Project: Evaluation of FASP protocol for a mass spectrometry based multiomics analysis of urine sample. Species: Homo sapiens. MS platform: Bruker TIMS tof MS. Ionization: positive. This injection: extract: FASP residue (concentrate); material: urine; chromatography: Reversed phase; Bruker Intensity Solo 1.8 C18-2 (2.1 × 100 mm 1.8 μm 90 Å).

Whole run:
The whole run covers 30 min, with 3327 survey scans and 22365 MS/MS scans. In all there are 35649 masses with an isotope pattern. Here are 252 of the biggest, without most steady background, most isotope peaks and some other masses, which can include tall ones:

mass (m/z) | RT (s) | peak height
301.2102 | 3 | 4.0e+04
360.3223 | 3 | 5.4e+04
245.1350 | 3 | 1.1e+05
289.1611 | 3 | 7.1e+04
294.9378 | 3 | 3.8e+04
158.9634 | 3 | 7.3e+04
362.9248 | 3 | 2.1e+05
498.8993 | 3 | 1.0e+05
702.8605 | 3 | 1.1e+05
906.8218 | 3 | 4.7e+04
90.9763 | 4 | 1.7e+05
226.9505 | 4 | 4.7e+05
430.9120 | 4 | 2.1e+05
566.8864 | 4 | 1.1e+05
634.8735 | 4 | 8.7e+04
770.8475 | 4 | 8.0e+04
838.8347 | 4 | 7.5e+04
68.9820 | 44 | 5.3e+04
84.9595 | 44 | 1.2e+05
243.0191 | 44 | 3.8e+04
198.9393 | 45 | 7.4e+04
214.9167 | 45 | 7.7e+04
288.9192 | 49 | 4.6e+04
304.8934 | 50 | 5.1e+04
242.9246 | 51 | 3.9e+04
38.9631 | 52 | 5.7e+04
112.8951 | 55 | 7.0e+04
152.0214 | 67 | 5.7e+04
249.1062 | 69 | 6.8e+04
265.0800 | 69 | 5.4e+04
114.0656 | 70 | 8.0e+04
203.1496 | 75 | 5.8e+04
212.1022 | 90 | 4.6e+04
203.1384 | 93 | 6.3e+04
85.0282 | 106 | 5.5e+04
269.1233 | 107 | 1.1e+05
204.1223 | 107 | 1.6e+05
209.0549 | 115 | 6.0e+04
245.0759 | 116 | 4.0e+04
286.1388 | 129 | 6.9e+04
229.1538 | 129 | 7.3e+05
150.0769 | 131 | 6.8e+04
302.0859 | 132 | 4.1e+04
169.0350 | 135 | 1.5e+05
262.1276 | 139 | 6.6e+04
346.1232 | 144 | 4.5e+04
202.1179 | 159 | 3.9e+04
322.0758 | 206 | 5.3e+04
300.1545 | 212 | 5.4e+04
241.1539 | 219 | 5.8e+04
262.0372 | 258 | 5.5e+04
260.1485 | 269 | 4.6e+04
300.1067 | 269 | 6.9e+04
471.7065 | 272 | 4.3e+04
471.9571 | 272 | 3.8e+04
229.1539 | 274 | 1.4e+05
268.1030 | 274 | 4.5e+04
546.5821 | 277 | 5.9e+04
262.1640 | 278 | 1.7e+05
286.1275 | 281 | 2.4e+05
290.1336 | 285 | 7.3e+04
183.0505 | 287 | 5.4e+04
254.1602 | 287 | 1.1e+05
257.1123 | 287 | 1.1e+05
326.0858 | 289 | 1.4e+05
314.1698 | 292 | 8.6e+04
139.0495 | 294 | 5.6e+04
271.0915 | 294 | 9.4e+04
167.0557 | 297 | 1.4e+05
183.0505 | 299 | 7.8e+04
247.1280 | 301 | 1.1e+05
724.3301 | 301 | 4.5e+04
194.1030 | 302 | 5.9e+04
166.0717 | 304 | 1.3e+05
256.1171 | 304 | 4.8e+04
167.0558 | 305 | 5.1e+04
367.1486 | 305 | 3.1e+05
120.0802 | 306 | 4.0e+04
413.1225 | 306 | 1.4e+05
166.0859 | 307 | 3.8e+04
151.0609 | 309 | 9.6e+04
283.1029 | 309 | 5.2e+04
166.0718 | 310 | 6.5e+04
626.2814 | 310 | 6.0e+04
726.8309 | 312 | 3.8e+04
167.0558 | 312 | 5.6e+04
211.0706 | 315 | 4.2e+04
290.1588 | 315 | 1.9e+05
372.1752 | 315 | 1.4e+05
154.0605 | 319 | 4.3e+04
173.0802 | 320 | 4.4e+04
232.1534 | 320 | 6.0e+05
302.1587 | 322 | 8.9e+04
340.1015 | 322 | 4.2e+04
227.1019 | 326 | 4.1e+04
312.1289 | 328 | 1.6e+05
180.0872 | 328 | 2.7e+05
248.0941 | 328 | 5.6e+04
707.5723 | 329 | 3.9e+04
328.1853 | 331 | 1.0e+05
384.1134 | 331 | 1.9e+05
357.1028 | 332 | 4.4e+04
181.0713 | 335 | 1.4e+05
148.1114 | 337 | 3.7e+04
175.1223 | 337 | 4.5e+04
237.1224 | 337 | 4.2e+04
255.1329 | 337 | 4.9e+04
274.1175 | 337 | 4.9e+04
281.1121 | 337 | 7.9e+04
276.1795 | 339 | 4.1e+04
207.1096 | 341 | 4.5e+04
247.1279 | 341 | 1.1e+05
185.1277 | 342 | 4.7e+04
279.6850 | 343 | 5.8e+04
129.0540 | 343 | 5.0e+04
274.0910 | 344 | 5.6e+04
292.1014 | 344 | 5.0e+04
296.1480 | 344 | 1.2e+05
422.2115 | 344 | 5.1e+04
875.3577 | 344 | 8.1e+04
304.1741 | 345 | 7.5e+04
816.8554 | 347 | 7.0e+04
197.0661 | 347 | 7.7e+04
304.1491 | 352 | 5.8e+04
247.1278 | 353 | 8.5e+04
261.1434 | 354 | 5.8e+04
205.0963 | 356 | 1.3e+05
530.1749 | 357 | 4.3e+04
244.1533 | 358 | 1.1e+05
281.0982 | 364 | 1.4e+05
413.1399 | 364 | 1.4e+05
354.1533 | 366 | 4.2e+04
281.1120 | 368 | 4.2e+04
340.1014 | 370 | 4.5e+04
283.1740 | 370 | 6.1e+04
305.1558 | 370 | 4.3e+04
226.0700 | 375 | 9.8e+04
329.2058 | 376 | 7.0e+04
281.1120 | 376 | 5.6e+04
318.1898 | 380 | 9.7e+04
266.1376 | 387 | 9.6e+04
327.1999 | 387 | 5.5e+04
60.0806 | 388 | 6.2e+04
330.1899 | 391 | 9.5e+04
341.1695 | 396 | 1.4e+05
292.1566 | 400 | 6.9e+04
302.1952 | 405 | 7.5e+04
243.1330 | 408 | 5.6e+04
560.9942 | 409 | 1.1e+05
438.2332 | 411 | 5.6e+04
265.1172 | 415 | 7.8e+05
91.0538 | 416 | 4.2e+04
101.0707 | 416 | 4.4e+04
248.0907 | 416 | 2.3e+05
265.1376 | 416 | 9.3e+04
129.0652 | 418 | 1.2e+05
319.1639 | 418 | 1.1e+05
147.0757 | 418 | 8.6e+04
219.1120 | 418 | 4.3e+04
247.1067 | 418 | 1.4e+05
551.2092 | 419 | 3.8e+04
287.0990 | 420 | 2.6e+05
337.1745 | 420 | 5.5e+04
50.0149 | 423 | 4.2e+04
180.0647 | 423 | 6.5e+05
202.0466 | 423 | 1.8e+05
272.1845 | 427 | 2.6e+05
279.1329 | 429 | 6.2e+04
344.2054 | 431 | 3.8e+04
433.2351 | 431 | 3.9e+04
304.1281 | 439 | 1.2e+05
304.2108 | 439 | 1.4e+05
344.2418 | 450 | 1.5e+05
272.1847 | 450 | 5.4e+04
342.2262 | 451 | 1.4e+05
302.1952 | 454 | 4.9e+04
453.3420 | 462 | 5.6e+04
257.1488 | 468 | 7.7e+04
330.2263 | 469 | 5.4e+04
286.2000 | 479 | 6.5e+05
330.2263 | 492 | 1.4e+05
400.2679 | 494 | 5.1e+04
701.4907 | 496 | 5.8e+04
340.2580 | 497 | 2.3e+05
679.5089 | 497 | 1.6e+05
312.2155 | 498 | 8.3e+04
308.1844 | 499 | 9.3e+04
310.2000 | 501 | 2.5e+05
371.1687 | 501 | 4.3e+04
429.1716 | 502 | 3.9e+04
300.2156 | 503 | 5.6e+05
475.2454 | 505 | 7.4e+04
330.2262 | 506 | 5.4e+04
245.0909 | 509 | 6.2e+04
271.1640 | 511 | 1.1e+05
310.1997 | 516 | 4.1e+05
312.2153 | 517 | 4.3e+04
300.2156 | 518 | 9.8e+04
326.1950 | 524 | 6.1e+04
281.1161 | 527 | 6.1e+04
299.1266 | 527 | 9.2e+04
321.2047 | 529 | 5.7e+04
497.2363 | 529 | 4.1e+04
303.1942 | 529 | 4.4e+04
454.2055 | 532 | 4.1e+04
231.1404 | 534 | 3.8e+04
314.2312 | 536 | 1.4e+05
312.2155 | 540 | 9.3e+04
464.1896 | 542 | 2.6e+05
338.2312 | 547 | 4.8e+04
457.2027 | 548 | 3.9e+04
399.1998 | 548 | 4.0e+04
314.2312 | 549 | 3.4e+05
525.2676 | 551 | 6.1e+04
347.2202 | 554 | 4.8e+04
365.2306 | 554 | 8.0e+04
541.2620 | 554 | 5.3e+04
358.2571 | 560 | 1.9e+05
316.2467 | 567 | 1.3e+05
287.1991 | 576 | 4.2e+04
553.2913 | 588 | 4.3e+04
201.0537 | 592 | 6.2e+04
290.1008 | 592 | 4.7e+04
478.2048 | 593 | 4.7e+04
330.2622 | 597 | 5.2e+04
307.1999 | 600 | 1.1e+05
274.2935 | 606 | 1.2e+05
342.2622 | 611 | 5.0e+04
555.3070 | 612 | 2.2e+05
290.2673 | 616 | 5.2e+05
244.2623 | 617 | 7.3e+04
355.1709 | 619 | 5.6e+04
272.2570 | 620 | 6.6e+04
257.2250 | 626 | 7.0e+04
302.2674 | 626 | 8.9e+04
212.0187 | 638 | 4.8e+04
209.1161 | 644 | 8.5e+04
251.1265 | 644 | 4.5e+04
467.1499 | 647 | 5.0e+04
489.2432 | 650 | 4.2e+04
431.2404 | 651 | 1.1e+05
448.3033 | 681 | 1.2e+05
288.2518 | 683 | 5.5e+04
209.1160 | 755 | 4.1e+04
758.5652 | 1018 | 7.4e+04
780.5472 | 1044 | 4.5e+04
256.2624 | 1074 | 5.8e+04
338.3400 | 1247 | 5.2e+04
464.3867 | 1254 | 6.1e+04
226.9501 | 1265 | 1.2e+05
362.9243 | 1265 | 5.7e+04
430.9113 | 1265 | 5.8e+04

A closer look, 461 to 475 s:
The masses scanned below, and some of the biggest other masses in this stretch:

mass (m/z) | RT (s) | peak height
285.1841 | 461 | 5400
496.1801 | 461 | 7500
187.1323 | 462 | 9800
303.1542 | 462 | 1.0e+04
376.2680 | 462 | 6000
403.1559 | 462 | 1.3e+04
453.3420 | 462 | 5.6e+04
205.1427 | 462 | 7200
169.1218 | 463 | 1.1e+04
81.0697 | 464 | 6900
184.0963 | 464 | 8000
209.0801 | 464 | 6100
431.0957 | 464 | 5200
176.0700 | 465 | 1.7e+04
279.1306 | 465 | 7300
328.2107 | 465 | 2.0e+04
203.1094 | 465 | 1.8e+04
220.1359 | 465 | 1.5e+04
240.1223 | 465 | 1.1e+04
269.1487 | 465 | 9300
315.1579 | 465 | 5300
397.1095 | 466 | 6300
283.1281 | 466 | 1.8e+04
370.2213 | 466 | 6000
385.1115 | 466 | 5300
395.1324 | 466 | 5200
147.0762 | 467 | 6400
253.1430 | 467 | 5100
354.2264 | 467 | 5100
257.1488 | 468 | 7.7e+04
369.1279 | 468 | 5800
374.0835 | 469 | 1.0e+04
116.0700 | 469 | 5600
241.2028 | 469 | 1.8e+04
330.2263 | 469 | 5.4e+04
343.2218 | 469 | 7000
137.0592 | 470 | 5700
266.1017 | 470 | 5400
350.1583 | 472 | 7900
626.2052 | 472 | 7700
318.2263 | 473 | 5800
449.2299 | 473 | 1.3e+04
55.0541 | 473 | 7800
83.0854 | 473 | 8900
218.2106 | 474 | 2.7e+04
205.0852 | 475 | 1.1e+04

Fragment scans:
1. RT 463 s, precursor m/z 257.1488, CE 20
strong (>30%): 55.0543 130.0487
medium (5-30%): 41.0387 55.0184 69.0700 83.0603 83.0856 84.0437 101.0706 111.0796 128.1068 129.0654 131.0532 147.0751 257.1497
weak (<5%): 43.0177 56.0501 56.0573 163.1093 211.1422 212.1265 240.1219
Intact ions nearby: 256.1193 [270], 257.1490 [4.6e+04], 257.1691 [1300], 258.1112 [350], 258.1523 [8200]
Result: Likely formula C12H20N2O4 ([M+H]+, ion C12H21N2O4+).
Ranked candidates for C12H20N2O4 [M+H]+: 13% N(2)-[(2E)-3-methylhex-2-enoyl]-glutamine, CCCC(C)=CC(=O)NC(CCC(N)=O)C(=O)O; 8% 5-amino-2-(hept-2-enoylamino)-5-oxopentanoic acid, CCCCC=CC(=O)NC(CCC(N)=O)C(=O)O (in silico); 79% other
Peak formulas, by exact mass: 41.0387 C3H5+; 43.0177 C2H3O+; 55.0184 C3H3O+; 55.0543 C4H7+; 69.0700 C5H9+; 83.0603 C4H7N2+; 83.0856 C6H11+; 84.0437 C4H6NO+; 101.0706 C4H9N2O+; 111.0796 C7H11O+; 128.1068 C7H14NO+; 129.0654 C5H9N2O2+; 130.0487 C5H8NO3+; 147.0751 C5H11N2O3+; 212.1265 C11H18NO3+ (loss of CH3NO); 257.1497 C12H21N2O4+ (precursor)

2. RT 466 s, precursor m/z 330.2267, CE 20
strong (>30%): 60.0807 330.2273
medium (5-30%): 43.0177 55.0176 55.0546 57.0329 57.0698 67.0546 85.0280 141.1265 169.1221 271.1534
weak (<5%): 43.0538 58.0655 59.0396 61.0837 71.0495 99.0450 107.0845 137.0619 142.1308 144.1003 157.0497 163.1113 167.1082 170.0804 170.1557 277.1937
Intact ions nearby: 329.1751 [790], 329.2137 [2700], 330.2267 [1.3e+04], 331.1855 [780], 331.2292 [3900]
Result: [M+H]+ of CAR 10:1;O, C17H31NO5 (rule-based lipid annotation). The places of the oxygens and of any double bond are not determined.
Peak formulas, by exact mass: 43.0177 C2H3O+; 43.0538 C3H7+; 55.0176 C3H3O+; 55.0546 C4H7+; 57.0329 C3H5O+; 57.0698 C4H9+; 58.0655 C3H8N+; 60.0807 C3H10N+; 67.0546 C5H7+; 71.0495 C4H7O+; 85.0280 C4H5O2+; 107.0845 C8H11+; 141.1265 C9H17O+; 157.0497 C7H9O4+; 163.1113 C11H15O+; 169.1221 C10H17O2+; 170.0804 C8H12NO3+; 271.1534 C14H23O5+ (loss of C3H9N); 330.2273 C17H32NO5+ (precursor)

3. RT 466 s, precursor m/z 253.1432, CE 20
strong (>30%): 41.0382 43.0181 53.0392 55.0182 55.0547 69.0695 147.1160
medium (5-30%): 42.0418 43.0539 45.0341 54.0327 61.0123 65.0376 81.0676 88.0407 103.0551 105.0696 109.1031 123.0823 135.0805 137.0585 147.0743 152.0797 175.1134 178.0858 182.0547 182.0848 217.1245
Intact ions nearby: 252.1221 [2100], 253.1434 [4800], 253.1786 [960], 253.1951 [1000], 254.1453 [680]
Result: Best ion formula, uncertain: C14H21O4+. The call may need more than this one scan.
Peak formulas, by exact mass: 41.0382 C3H5+; 43.0181 C2H3O+; 43.0539 C3H7+; 45.0341 C2H5O+; 53.0392 C4H5+; 55.0182 C3H3O+; 55.0547 C4H7+; 65.0376 C5H5+; 69.0695 C5H9+; 105.0696 C8H9+; 135.0805 C9H11O+; 137.0585 C8H9O2+; 147.1160 C11H15+

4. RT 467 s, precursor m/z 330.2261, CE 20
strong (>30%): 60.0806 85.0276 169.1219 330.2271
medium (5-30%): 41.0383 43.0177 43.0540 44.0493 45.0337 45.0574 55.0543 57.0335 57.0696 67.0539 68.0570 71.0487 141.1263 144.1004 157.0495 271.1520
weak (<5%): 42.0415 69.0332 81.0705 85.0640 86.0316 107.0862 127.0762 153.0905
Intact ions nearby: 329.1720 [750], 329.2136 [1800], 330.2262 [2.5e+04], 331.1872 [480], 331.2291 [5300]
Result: Level 3: CAR 10:1;O | C17H31NO5 | [M+H]+.
Peak formulas, by exact mass: 41.0383 C3H5+; 43.0177 C2H3O+; 43.0540 C3H7+; 44.0493 C2H6N+; 45.0337 C2H5O+; 55.0543 C4H7+; 57.0335 C3H5O+; 57.0696 C4H9+; 60.0806 C3H10N+; 67.0539 C5H7+; 69.0332 C4H5O+; 71.0487 C4H7O+; 81.0705 C6H9+; 85.0276 C4H5O2+; 85.0640 C5H9O+; 141.1263 C9H17O+; 144.1004 C7H14NO2+; 153.0905 C9H13O2+; 157.0495 C7H9O4+; 169.1219 C10H17O2+; 271.1520 C14H23O5+ (loss of C3H9N); 330.2271 C17H32NO5+ (precursor)

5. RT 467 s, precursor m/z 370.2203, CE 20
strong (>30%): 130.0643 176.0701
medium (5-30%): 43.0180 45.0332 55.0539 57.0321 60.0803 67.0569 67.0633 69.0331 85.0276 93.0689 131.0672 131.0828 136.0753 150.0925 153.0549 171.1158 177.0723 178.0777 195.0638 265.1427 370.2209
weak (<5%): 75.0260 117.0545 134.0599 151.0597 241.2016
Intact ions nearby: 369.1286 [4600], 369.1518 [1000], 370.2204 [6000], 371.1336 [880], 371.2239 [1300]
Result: Best ion formula, uncertain: C19H32NO6+. The call may need more than this one scan.
Peak formulas, by exact mass: 43.0180 C2H3O+; 45.0332 C2H5O+; 55.0539 C4H7+; 69.0331 C4H5O+; 85.0276 C4H5O2+; 93.0689 C7H9+; 117.0545 C5H9O3+; 151.0597 C5H11O5+; 153.0549 C8H9O3+; 171.1158 C13H15+; 176.0701 C10H10NO2+; 178.0777 C14H10+•; 195.0638 C10H11O4+; 265.1427 C15H21O4+; 370.2209 C19H32NO6+ (precursor)

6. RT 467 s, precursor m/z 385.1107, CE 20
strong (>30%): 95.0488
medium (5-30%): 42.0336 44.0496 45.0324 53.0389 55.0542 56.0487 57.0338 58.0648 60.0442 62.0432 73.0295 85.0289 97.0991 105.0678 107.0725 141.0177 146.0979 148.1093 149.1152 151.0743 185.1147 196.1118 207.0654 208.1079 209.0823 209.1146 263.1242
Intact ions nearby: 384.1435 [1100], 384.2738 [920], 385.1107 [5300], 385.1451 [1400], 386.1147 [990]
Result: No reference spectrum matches. Formula candidates: C11H22N4O9P+, score 0.10. Small ions: 141.0177 C6H5O4+, 95.0488 C6H7O+, 60.0442 C2H6NO+, 58.0648 C3H8N+, 57.0338 C3H5O+, 56.0487 C3H6N+, 55.0542 C4H7+, 53.0389 C4H5+, 44.0496 C2H6N+, 42.0336 C2H4N+.

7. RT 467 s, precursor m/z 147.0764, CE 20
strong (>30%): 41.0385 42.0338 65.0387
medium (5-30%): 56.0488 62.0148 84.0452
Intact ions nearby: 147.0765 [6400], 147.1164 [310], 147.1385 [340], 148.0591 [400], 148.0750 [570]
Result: [M+H]+ of C5H10N2O3; best candidate, uncertain: Glutamine, NC(=O)CCC(N)C(=O)O. This scan alone may not settle the call.
Ranked candidates for C5H10N2O3 [M+H]+: 55% Glutamine, NC(=O)CCC(N)C(=O)O; 45% other
Peak formulas, by exact mass: 41.0385 C3H5+; 42.0338 C2H4N+; 56.0488 C3H6N+ (loss of C2H5NO3)

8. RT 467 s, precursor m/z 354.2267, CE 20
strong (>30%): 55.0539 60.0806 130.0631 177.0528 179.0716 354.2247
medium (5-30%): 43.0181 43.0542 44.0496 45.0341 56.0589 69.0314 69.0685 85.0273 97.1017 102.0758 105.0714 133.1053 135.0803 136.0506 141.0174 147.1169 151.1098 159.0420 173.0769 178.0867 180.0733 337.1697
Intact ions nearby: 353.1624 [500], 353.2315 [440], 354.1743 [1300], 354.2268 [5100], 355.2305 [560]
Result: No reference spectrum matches. No formula scored well. Small ions: 135.0803 C9H11O+, 60.0806 C3H10N+, 55.0539 C4H7+, 44.0496 C2H6N+, 43.0542 C3H7+, 43.0181 C2H3O+.

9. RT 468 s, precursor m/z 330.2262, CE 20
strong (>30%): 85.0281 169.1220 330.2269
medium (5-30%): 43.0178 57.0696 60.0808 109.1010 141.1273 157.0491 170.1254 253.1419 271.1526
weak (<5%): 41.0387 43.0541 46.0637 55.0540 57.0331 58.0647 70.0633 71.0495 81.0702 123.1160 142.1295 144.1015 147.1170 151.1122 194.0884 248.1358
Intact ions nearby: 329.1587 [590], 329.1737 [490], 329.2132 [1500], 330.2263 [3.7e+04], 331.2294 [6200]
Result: CAR 10:1;O, C17H31NO5, [M+H]+; acylcarnitine by its class-specific fragments.
Peak formulas, by exact mass: 41.0387 C3H5+; 43.0178 C2H3O+; 43.0541 C3H7+; 55.0540 C4H7+; 57.0331 C3H5O+; 57.0696 C4H9+; 58.0647 C3H8N+; 60.0808 C3H10N+; 71.0495 C4H7O+; 81.0702 C6H9+; 85.0281 C4H5O2+; 109.1010 C8H13+; 123.1160 C9H15+; 141.1273 C9H17O+; 144.1015 C7H14NO2+; 147.1170 C11H15+; 157.0491 C7H9O4+; 169.1220 C10H17O2+; 253.1419 C14H21O4+; 271.1526 C14H23O5+ (loss of C3H9N); 330.2269 C17H32NO5+ (precursor)

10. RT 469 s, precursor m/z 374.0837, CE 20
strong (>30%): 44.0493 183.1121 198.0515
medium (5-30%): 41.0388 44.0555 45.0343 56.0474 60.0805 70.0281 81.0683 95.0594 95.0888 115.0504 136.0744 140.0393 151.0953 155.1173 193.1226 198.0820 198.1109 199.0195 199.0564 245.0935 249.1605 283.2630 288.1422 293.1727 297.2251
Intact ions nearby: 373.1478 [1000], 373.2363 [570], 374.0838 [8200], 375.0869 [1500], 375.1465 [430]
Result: Likely formula C16H17NO8 ([M+Na]+, ion C16H17NNaO8+). This ion alone may not settle the call.
Peak formulas, by exact mass: 41.0388 C3H5+; 44.0493 C2H6N+; 45.0343 C2H5O+; 60.0805 C3H10N+; 70.0281 C3H4NO+; 136.0744 C8H10NO+; 198.0515 C10H9NNaO2+

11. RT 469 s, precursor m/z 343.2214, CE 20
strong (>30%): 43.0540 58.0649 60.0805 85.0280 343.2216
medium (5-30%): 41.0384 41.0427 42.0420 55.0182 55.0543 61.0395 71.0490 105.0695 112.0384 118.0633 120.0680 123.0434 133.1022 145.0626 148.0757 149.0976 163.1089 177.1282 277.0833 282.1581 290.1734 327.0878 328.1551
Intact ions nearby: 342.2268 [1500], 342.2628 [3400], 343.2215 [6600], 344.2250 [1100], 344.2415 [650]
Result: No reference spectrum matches. Formula candidates: C17H31N2O5+, score 0.50. If C17H31N2O5+: peaks explained: 290.1734 C17H24NO3+, 148.0757 C9H10NO+, 123.0434 C7H7O2+, 112.0384 C5H6NO2+, 105.0695 C8H9+, 85.0280 C4H5O2+, 71.0490 C4H7O+, 60.0805 C3H10N+, 58.0649 C3H8N+, 55.0543 C4H7+, 55.0182 C3H3O+, 43.0540 C3H7+, 41.0384 C3H5+.

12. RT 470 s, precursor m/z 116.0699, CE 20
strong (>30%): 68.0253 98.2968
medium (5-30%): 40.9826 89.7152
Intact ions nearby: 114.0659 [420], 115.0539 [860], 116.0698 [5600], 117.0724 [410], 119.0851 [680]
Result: Ion formula C5H10NO2+; adduct and structure open. This scan alone may not settle the call.

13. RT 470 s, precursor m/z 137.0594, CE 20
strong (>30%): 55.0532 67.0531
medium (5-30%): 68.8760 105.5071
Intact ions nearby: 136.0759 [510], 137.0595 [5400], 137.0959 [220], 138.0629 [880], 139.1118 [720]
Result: Best ion formula, uncertain: C8H9O2+. This scan alone may not settle the call.
Peak formulas, by exact mass: 55.0532 C4H7+ (loss of C4H2O2); 67.0531 C5H7+ (loss of C3H2O2)

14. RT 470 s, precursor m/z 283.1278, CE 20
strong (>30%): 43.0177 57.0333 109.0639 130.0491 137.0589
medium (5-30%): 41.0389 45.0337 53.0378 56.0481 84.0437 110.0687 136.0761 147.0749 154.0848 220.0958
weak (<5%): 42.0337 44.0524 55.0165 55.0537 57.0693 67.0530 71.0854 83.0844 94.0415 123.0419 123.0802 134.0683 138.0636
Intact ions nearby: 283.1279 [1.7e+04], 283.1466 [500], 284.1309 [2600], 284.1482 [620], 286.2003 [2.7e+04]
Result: Best ion formula, uncertain: C13H19N2O5+.
Peak formulas, by exact mass: 41.0389 C3H5+; 43.0177 C2H3O+; 45.0337 C2H5O+; 53.0378 C4H5+; 55.0537 C4H7+; 57.0333 C3H5O+; 67.0530 C5H7+; 84.0437 C4H6NO+; 109.0639 C7H9O+; 130.0491 C5H8NO3+; 136.0761 C8H10NO+; 137.0589 C8H9O2+; 147.0749 C5H11N2O3+; 154.0848 C8H12NO2+; 220.0958 C12H14NO3+ (loss of CH5NO2)

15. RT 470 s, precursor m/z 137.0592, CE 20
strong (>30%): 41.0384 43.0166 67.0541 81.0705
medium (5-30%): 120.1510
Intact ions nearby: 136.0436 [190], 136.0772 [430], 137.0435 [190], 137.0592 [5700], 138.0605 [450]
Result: Best ion formula, uncertain: C8H9O2+.
Ranked candidates for C8H8O2 [M+H]+: 5% 2,3,5,6-tetrahydropentalene-1,4-dione, O=C1CCC2=C1CCC2=O; 5% 5,6-dihydro-4H-cyclopenta[b]furan-4-carbaldehyde, O=CC1CCc2occc21; 90% other
Peak formulas, by exact mass: 41.0384 C3H5+ (loss of C5H4O2); 67.0541 C5H7+ (loss of C3H2O2); 81.0705 C6H9+ (loss of C2O2)

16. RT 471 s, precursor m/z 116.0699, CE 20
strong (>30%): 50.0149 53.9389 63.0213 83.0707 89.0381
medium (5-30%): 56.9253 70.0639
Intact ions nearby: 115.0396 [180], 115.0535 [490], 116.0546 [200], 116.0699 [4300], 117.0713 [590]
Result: Best ion formula, uncertain: C5H10NO2+. Some main peaks are unassigned, so the spectrum may be mixed.

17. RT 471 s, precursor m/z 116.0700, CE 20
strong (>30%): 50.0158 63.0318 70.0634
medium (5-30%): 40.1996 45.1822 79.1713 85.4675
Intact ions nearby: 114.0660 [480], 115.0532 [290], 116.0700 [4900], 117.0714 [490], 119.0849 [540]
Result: Likely formula C5H9NO2 ([M+H]+, ion C5H10NO2+). Likely class: Carboxylic acids and derivatives. This scan alone may not settle the call.
Ranked candidates for C5H9NO2 [M+H]+: 30% Proline, O=C(O)C1CCCN1; 70% other
Peak formulas, by exact mass: 50.0158 C4H2+•

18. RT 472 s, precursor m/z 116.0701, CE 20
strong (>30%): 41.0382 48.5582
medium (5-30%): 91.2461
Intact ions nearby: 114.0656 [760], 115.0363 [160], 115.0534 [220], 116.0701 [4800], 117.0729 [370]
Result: Best ion formula, uncertain: C5H10NO2+. This scan alone may not settle the call.
Peak formulas, by exact mass: 41.0382 C3H5+ (loss of C2H5NO2)

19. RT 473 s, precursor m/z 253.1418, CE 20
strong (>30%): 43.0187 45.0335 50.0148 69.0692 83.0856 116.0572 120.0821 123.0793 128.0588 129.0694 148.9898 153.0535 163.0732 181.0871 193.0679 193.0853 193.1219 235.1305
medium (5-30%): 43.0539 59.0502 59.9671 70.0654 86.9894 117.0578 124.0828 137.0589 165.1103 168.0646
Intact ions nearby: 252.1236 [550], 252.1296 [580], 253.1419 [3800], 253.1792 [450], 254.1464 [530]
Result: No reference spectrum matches. No formula scored well. Neutral losses: H2O to 235.1305, C2H4O2 to 193.1219. Small ions: 83.0856 C6H11+, 70.0654 C4H8N+, 69.0692 C5H9+, 45.0335 C2H5O+, 43.0539 C3H7+. Commonly read as 70.0654 (proline immonium), though other structures fit.

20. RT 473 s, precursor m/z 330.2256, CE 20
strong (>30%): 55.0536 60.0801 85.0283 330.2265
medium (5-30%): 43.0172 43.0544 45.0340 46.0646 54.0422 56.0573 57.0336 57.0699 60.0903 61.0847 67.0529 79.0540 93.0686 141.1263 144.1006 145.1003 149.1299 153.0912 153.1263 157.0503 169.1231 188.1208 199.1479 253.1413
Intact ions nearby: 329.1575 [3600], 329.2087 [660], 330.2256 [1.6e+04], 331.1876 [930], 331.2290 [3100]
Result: [M+H]+ of CAR 10:1;O, C17H31NO5 (rule-based lipid annotation).
Peak formulas, by exact mass: 43.0172 C2H3O+; 43.0544 C3H7+; 45.0340 C2H5O+; 46.0646 C2H8N+; 55.0536 C4H7+; 57.0336 C3H5O+; 57.0699 C4H9+; 60.0801 C3H10N+; 79.0540 C6H7+; 85.0283 C4H5O2+; 93.0686 C7H9+; 141.1263 C9H17O+; 144.1006 C7H14NO2+; 145.1003 C11H13+; 153.0912 C9H13O2+; 153.1263 C10H17O+; 199.1479 C15H19+; 330.2265 C17H32NO5+ (precursor)

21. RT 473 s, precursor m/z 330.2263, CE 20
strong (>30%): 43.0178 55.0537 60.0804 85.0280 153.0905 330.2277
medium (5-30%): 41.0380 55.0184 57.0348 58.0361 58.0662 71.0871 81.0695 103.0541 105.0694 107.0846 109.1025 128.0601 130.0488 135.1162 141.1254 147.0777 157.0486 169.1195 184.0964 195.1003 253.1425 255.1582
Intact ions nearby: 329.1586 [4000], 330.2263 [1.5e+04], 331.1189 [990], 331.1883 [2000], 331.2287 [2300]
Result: CAR 10:1;O, C17H31NO5, [M+H]+; acylcarnitine by its class-specific fragments.
Peak formulas, by exact mass: 41.0380 C3H5+; 43.0178 C2H3O+; 55.0184 C3H3O+; 55.0537 C4H7+; 60.0804 C3H10N+; 81.0695 C6H9+; 85.0280 C4H5O2+; 103.0541 C8H7+; 105.0694 C8H9+; 107.0846 C8H11+; 130.0488 C5H8NO3+; 135.1162 C10H15+; 153.0905 C9H13O2+; 157.0486 C7H9O4+; 184.0964 C9H14NO3+; 253.1425 C14H21O4+; 255.1582 C14H23O4+ (loss of C3H9NO); 330.2277 C17H32NO5+ (precursor)

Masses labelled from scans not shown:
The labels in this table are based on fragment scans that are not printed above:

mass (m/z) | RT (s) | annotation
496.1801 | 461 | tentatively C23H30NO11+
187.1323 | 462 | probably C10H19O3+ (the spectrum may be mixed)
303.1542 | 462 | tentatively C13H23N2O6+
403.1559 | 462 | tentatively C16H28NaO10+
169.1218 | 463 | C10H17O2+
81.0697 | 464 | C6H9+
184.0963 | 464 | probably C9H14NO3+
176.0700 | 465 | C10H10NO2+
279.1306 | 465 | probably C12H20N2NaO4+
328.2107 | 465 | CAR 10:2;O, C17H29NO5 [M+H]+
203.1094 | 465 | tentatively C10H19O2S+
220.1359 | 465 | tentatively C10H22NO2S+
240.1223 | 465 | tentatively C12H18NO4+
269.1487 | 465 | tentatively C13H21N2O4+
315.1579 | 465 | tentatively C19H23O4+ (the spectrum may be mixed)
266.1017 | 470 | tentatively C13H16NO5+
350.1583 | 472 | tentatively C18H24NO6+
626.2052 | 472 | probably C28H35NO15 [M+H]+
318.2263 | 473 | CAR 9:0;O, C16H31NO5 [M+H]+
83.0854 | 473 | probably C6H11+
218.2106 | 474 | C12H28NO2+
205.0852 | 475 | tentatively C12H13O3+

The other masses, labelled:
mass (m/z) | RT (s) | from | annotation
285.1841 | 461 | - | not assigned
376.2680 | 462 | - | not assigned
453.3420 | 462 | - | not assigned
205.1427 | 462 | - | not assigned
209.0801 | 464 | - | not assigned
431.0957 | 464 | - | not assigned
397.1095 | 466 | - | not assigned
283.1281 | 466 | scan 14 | tentatively C13H19N2O5+
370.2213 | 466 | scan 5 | tentatively C19H32NO6+
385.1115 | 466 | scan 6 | not assigned
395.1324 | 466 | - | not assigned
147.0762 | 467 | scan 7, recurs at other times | tentatively Glutamine, C5H10N2O3 [M+H]+ (perhaps background, or a peak's tail)
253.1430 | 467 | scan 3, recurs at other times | tentatively C14H21O4+ (perhaps background, or a peak's tail)
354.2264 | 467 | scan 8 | not assigned
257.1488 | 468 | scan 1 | probably C12H20N2O4 [M+H]+
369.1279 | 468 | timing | probably [M+NH4]+ of the molecule that gives 374.0835 (C16H17NO8)
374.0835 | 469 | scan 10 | probably C16H17NO8 [M+Na]+
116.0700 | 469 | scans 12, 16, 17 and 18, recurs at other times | probably C5H9NO2 [M+H]+ (perhaps background, or a peak's tail)
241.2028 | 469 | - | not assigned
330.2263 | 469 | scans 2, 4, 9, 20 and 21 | CAR 10:1;O, C17H31NO5 [M+H]+
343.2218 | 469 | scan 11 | not assigned
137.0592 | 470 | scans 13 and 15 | tentatively C8H9O2+
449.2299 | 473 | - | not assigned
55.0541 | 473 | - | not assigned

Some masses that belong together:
- At 469 s, 2 masses probably come from one molecule, C16H17NO8: 374.0835 [M+Na]+ and 369.1279 [M+NH4]+.